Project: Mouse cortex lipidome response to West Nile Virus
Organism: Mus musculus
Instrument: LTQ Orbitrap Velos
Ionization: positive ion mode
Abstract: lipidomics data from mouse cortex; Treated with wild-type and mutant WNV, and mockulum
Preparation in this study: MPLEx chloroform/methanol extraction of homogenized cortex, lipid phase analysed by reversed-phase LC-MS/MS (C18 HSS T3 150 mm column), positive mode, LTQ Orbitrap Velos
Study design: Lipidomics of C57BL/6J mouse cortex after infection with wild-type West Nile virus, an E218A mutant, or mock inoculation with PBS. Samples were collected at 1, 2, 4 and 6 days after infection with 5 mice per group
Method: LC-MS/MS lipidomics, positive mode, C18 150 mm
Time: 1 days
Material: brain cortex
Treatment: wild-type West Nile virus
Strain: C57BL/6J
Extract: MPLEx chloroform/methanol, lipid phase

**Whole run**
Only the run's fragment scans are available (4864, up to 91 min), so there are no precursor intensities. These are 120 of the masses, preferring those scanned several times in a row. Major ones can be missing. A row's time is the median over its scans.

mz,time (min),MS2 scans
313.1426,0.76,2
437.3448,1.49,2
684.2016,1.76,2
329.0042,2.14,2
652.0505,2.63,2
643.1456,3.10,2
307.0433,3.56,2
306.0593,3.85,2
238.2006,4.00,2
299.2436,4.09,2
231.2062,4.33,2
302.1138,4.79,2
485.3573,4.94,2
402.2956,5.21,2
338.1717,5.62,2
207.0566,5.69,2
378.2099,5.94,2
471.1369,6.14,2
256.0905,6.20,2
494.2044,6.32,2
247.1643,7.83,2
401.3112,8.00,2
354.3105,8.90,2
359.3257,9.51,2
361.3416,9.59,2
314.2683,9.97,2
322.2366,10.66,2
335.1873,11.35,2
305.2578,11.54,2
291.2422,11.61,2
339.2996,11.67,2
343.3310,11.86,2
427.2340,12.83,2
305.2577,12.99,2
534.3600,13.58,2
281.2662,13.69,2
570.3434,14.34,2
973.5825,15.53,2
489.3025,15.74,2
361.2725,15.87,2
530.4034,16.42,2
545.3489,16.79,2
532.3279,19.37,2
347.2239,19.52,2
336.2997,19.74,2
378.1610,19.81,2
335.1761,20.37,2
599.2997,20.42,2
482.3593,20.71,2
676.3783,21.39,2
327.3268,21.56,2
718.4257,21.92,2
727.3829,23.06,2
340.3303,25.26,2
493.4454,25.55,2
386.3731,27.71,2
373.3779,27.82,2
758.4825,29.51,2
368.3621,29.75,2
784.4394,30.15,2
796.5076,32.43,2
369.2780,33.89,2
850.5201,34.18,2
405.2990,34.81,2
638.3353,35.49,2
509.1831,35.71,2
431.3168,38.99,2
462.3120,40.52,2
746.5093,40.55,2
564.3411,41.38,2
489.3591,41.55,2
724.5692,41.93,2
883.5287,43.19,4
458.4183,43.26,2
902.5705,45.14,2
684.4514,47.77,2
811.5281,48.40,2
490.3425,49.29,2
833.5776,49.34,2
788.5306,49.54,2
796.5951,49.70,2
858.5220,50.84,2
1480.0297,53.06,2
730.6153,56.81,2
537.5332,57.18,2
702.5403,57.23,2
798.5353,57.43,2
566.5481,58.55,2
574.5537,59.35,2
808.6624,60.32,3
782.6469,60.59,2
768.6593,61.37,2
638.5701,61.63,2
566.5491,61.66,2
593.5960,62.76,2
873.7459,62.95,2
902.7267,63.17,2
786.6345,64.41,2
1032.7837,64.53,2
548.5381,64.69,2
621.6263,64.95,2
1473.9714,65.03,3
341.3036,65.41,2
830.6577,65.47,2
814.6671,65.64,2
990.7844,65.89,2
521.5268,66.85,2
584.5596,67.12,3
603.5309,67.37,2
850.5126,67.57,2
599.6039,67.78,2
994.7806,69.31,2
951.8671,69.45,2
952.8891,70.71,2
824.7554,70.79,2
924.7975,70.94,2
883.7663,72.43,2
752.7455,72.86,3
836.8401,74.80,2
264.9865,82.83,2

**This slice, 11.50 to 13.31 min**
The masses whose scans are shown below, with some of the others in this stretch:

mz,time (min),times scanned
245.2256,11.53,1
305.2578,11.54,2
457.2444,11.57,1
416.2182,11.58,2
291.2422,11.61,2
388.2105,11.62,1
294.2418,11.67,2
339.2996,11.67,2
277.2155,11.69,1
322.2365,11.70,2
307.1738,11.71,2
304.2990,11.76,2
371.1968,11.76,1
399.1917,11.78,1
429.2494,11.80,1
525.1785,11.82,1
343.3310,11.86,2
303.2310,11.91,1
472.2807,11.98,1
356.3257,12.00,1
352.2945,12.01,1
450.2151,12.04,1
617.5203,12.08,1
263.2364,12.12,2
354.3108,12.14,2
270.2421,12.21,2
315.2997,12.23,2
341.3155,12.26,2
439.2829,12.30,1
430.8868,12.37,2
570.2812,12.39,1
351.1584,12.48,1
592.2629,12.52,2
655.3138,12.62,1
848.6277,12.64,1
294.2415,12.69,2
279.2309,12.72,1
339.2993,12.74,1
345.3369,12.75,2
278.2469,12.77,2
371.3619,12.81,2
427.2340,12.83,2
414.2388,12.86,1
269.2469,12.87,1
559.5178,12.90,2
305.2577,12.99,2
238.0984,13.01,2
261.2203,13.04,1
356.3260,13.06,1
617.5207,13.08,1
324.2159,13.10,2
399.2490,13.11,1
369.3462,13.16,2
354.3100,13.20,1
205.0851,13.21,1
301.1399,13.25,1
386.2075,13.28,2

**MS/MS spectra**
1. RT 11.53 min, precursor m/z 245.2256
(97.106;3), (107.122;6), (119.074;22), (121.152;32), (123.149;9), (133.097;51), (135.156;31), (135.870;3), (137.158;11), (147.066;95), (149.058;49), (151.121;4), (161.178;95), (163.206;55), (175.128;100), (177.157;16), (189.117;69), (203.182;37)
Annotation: Composition C18H29+; not identified further. A better scan would help confirm this. Some main peaks are unassigned, so the spectrum may be mixed.

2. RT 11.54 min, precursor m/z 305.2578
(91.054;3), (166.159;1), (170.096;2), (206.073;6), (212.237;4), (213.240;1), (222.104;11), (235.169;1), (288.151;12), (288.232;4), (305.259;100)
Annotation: Composition C19H33N2O+; not identified further. A better scan would help confirm this.

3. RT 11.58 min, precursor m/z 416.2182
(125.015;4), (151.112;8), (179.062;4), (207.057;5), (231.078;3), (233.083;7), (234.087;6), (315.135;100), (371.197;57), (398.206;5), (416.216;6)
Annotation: Precursor loses CH3NO to 371.197. Low-mass fragments fit 151.112 C10H15O+.

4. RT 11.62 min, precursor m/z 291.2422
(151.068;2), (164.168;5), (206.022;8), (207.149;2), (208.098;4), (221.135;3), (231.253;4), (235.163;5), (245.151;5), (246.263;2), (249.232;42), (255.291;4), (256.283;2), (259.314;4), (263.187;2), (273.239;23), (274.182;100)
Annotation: Composition C18H31N2O+; not identified further. A better scan would help confirm this. Some main peaks are unassigned, so the spectrum may be mixed.

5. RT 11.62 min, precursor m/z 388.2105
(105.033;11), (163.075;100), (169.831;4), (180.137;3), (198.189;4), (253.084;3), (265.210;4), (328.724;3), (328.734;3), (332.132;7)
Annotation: Composition C22H30NO5+; not identified further. A better scan would help confirm this. (p = 0.98).
Peak assignments: 163.075 C10H11O2+ | 105.033 C7H5O+

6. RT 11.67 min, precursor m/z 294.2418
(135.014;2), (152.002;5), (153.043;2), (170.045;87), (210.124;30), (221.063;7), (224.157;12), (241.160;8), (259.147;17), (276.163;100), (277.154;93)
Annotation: Composition C18H32NO2+; not identified further. A better scan would help confirm this. Some main peaks are unassigned, so the spectrum may be mixed.

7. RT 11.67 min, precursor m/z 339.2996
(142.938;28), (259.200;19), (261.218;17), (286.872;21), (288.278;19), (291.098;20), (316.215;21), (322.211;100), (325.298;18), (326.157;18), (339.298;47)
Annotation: Best ion formula, uncertain: C20H39N2O2+. A better scan would help confirm this.

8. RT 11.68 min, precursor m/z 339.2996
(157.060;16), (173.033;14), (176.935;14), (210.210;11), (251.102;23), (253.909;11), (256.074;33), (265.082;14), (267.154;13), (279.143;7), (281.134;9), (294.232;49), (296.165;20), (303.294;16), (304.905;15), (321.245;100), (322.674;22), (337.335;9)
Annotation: Best ion formula, uncertain: C20H39N2O2+. A better scan would help confirm this. Some main peaks are unassigned, so the spectrum may be mixed.

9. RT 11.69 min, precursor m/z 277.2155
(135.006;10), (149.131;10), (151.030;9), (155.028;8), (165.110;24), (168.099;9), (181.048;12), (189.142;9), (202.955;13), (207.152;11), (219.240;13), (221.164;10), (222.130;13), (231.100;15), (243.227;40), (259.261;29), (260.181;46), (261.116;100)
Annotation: Best ion formula, uncertain: C18H29O2+. A better scan would help confirm this. Some main peaks are unassigned, so the spectrum may be mixed.

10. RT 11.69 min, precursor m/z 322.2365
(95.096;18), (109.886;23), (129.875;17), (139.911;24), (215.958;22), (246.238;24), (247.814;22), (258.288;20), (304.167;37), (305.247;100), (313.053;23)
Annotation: Best ion formula, uncertain: C19H32NO3+.

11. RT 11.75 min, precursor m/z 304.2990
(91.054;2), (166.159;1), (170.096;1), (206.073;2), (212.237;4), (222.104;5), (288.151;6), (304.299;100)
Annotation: Best ion formula, uncertain: C21H38N+.

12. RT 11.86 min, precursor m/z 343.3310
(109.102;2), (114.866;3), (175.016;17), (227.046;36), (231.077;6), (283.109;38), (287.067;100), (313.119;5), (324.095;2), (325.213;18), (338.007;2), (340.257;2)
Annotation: Best ion formula, uncertain: C20H43N2O2+. A better scan would help confirm this.

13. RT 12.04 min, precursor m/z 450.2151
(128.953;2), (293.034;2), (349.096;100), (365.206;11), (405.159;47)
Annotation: Precursor loses C2H7N to 405.159.

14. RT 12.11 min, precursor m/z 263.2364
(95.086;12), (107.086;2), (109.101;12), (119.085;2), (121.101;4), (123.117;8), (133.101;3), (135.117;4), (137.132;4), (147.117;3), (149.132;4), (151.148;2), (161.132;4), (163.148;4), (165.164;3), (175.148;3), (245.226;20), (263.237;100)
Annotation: Composition C18H31O+; not identified further. (p = 1.00). Likely class: Fatty Acyls.
Peak assignments: 263.237 precursor | 245.226 C18H29+ (H2O lost) | 175.148 C13H19+ (C5H12O lost) | 165.164 C12H21+ (C6H10O lost) | 163.148 C12H19+ | 161.132 C12H17+ | 151.148 C11H19+ | 149.132 C11H17+ | 147.117 C11H15+ | 137.132 C10H17+ | 135.117 C10H15+ | 133.101 C10H13+ | 123.117 C9H15+ | 121.101 C9H13+ | 119.085 C9H11+ | 109.101 C8H13+ | 107.086 C8H11+ | 95.086 C7H11+

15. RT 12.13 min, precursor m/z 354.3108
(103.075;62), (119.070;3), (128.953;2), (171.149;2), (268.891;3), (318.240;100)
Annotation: Reads as siloxane background ion. A better scan would help confirm this. (p = 0.93)

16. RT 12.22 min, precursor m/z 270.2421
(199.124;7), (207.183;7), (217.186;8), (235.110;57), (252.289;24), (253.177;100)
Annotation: Best ion formula, uncertain: C16H32NO2+. Some main peaks are unassigned, so the spectrum may be mixed.

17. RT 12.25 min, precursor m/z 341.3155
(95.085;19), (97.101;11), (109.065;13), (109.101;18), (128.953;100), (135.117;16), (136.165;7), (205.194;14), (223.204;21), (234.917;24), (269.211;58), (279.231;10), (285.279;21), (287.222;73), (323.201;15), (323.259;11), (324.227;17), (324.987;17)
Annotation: Best ion formula, uncertain: C20H41N2O2+. A better scan would help confirm this.

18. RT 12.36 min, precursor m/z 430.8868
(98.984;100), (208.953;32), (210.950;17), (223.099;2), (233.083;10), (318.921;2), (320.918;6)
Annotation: Reads as inorganic or metal-containing ion. (p = 0.80)

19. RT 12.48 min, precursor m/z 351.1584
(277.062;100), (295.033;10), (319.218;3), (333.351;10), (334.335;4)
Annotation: Ranked ion formulas (unconfirmed): C23H19N4+ 0.10.

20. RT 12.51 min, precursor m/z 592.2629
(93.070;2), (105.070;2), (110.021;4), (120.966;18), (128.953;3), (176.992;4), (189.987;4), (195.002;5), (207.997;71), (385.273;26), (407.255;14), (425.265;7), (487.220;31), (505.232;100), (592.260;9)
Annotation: Likely the lipid LPS 22:6 (C28H44NO9P, [M+Na]+). (p = 0.77).
Peak assignments: 592.260 precursor | 505.232 C25H39NaO7P+ (C3H5NO2 lost) | 487.220 C25H37NaO6P+ | 385.273 C25H37O3+ | 207.997 C3H8NNaO6P+ | 195.002 C3H9NaO6P+ | 110.021 C3H5NNaO2+

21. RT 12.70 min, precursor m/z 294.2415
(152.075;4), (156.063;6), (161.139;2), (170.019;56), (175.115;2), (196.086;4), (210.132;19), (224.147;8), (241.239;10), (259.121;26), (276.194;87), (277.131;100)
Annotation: Best ion formula, uncertain: C18H32NO2+. Some main peaks are unassigned, so the spectrum may be mixed.

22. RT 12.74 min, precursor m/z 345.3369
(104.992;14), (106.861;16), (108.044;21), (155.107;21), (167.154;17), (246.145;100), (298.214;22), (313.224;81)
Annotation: Unassigned.

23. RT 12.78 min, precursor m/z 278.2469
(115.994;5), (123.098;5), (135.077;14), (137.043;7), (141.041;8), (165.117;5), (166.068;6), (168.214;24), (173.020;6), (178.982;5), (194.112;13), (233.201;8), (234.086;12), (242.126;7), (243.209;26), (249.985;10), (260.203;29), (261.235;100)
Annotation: Composition C18H32NO+; not identified further. A better scan would help confirm this. Some main peaks are unassigned, so the spectrum may be mixed.

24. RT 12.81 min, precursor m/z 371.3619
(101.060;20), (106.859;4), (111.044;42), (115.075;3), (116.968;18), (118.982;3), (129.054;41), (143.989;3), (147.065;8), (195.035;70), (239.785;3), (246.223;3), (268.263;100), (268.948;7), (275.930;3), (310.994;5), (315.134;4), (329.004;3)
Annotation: Best ion formula, uncertain: C22H47N2O2+. (p = 0.71).
Peak assignments: 268.263 C17H34NO+ | 111.044 C6H7O2+ | 101.060 C5H9O2+
Structure candidates for C22H47N2O2 [M]+, most likely first: 0.13 CCCCCCCCCCCCCC(=O)NCCC[N+](C)(C)CCCO (in silico) | 0.03 CCCCCCCCCCCCCC(=O)NCCC[N+](C)(C)CC(C)O (in silico) | 0.84 not listed

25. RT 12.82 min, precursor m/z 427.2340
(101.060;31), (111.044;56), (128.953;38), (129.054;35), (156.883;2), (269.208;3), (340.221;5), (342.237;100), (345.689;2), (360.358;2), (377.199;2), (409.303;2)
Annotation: Low-mass fragments fit 129.054 C6H9O3+, 111.044 C6H7O2+, 101.060 C5H9O2+.

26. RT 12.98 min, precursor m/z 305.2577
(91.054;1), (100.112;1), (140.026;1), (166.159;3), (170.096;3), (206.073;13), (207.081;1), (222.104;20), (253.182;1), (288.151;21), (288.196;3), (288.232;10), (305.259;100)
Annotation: Precursor loses NH3 to 288.232. Low-mass fragments fit 166.159 C11H20N+.

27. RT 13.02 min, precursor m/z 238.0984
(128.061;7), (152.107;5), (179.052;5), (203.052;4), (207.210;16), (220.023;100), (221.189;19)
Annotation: Composition C13H17ClNO+; not identified further. A better scan would help confirm this. Some main peaks are unassigned, so the spectrum may be mixed.

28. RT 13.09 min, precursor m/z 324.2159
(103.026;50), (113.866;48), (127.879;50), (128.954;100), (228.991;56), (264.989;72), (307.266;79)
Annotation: Best ion formula, uncertain: C18H30NO4+. A better scan would help confirm this.

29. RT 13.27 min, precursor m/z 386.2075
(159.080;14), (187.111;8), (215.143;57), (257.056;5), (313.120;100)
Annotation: Ranked ion formulas (unconfirmed): C19H33NO5P+ 0.65. Top candidate: [M+H]+ of C19H32NO5P. Assuming C19H33NO5P+: fragment formulas: 313.120 C15H22O5P+, 257.056 C11H14O5P+, 215.143 C15H19O+, 187.111 C13H15O+, 159.080 C11H11O+.

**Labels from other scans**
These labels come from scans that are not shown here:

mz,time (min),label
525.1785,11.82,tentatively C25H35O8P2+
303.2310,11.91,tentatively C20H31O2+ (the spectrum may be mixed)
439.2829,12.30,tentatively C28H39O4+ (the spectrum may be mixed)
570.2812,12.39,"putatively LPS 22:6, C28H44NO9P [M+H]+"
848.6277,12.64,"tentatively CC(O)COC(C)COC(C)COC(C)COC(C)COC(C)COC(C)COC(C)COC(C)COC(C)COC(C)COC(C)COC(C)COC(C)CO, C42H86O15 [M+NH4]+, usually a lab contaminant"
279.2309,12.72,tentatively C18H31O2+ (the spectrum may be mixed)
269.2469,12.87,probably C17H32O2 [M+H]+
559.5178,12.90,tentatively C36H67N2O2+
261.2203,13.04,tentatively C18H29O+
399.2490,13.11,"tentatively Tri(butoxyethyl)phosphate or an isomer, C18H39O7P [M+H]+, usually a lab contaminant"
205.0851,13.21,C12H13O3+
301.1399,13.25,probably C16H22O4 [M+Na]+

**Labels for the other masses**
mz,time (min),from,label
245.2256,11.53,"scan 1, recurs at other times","probably C18H29+ (the spectrum may be mixed) (perhaps background, or a peak's tail)"
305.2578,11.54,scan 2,probably C19H33N2O+
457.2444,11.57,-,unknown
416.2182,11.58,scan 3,unknown
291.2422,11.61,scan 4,probably C18H31N2O+ (the spectrum may be mixed)
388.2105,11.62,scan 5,probably C22H30NO5+
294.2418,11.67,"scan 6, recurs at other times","probably C18H32NO2+ (the spectrum may be mixed) (perhaps background, or a peak's tail)"
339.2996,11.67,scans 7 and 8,tentatively C20H39N2O2+
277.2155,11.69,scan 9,tentatively C18H29O2+ (the spectrum may be mixed)
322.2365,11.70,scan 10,tentatively C19H32NO3+
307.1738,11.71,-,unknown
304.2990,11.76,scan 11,tentatively C21H38N+
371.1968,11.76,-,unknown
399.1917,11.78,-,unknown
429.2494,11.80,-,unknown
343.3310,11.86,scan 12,tentatively C20H43N2O2+
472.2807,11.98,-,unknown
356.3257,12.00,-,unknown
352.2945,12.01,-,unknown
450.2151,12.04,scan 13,unknown
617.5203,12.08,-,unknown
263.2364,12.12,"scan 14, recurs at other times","C18H31O+ (perhaps background, or a peak's tail)"
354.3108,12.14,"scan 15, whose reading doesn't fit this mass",unknown
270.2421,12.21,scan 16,tentatively C16H32NO2+ (the spectrum may be mixed)
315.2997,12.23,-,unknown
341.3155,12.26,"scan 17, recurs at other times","tentatively C20H41N2O2+ (perhaps background, or a peak's tail)"
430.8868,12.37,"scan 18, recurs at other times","probably an inorganic or metal-containing ion (perhaps background, or a peak's tail)"
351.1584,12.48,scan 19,unknown
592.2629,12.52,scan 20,"likely LPS 22:6, C28H44NO9P [M+Na]+"
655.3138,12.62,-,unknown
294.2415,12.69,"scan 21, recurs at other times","tentatively C18H32NO2+ (the spectrum may be mixed) (perhaps background, or a peak's tail)"
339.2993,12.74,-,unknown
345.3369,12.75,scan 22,unknown
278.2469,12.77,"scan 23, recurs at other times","probably C18H32NO+ (the spectrum may be mixed) (perhaps background, or a peak's tail)"
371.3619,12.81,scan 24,tentatively C22H47N2O2+
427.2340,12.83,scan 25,unknown
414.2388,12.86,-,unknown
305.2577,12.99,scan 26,unknown
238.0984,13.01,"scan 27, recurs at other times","probably C13H17ClNO+ (the spectrum may be mixed) (perhaps background, or a peak's tail)"
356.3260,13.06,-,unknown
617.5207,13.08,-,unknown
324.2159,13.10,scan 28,tentatively C18H30NO4+
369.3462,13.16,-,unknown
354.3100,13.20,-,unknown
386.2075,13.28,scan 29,unknown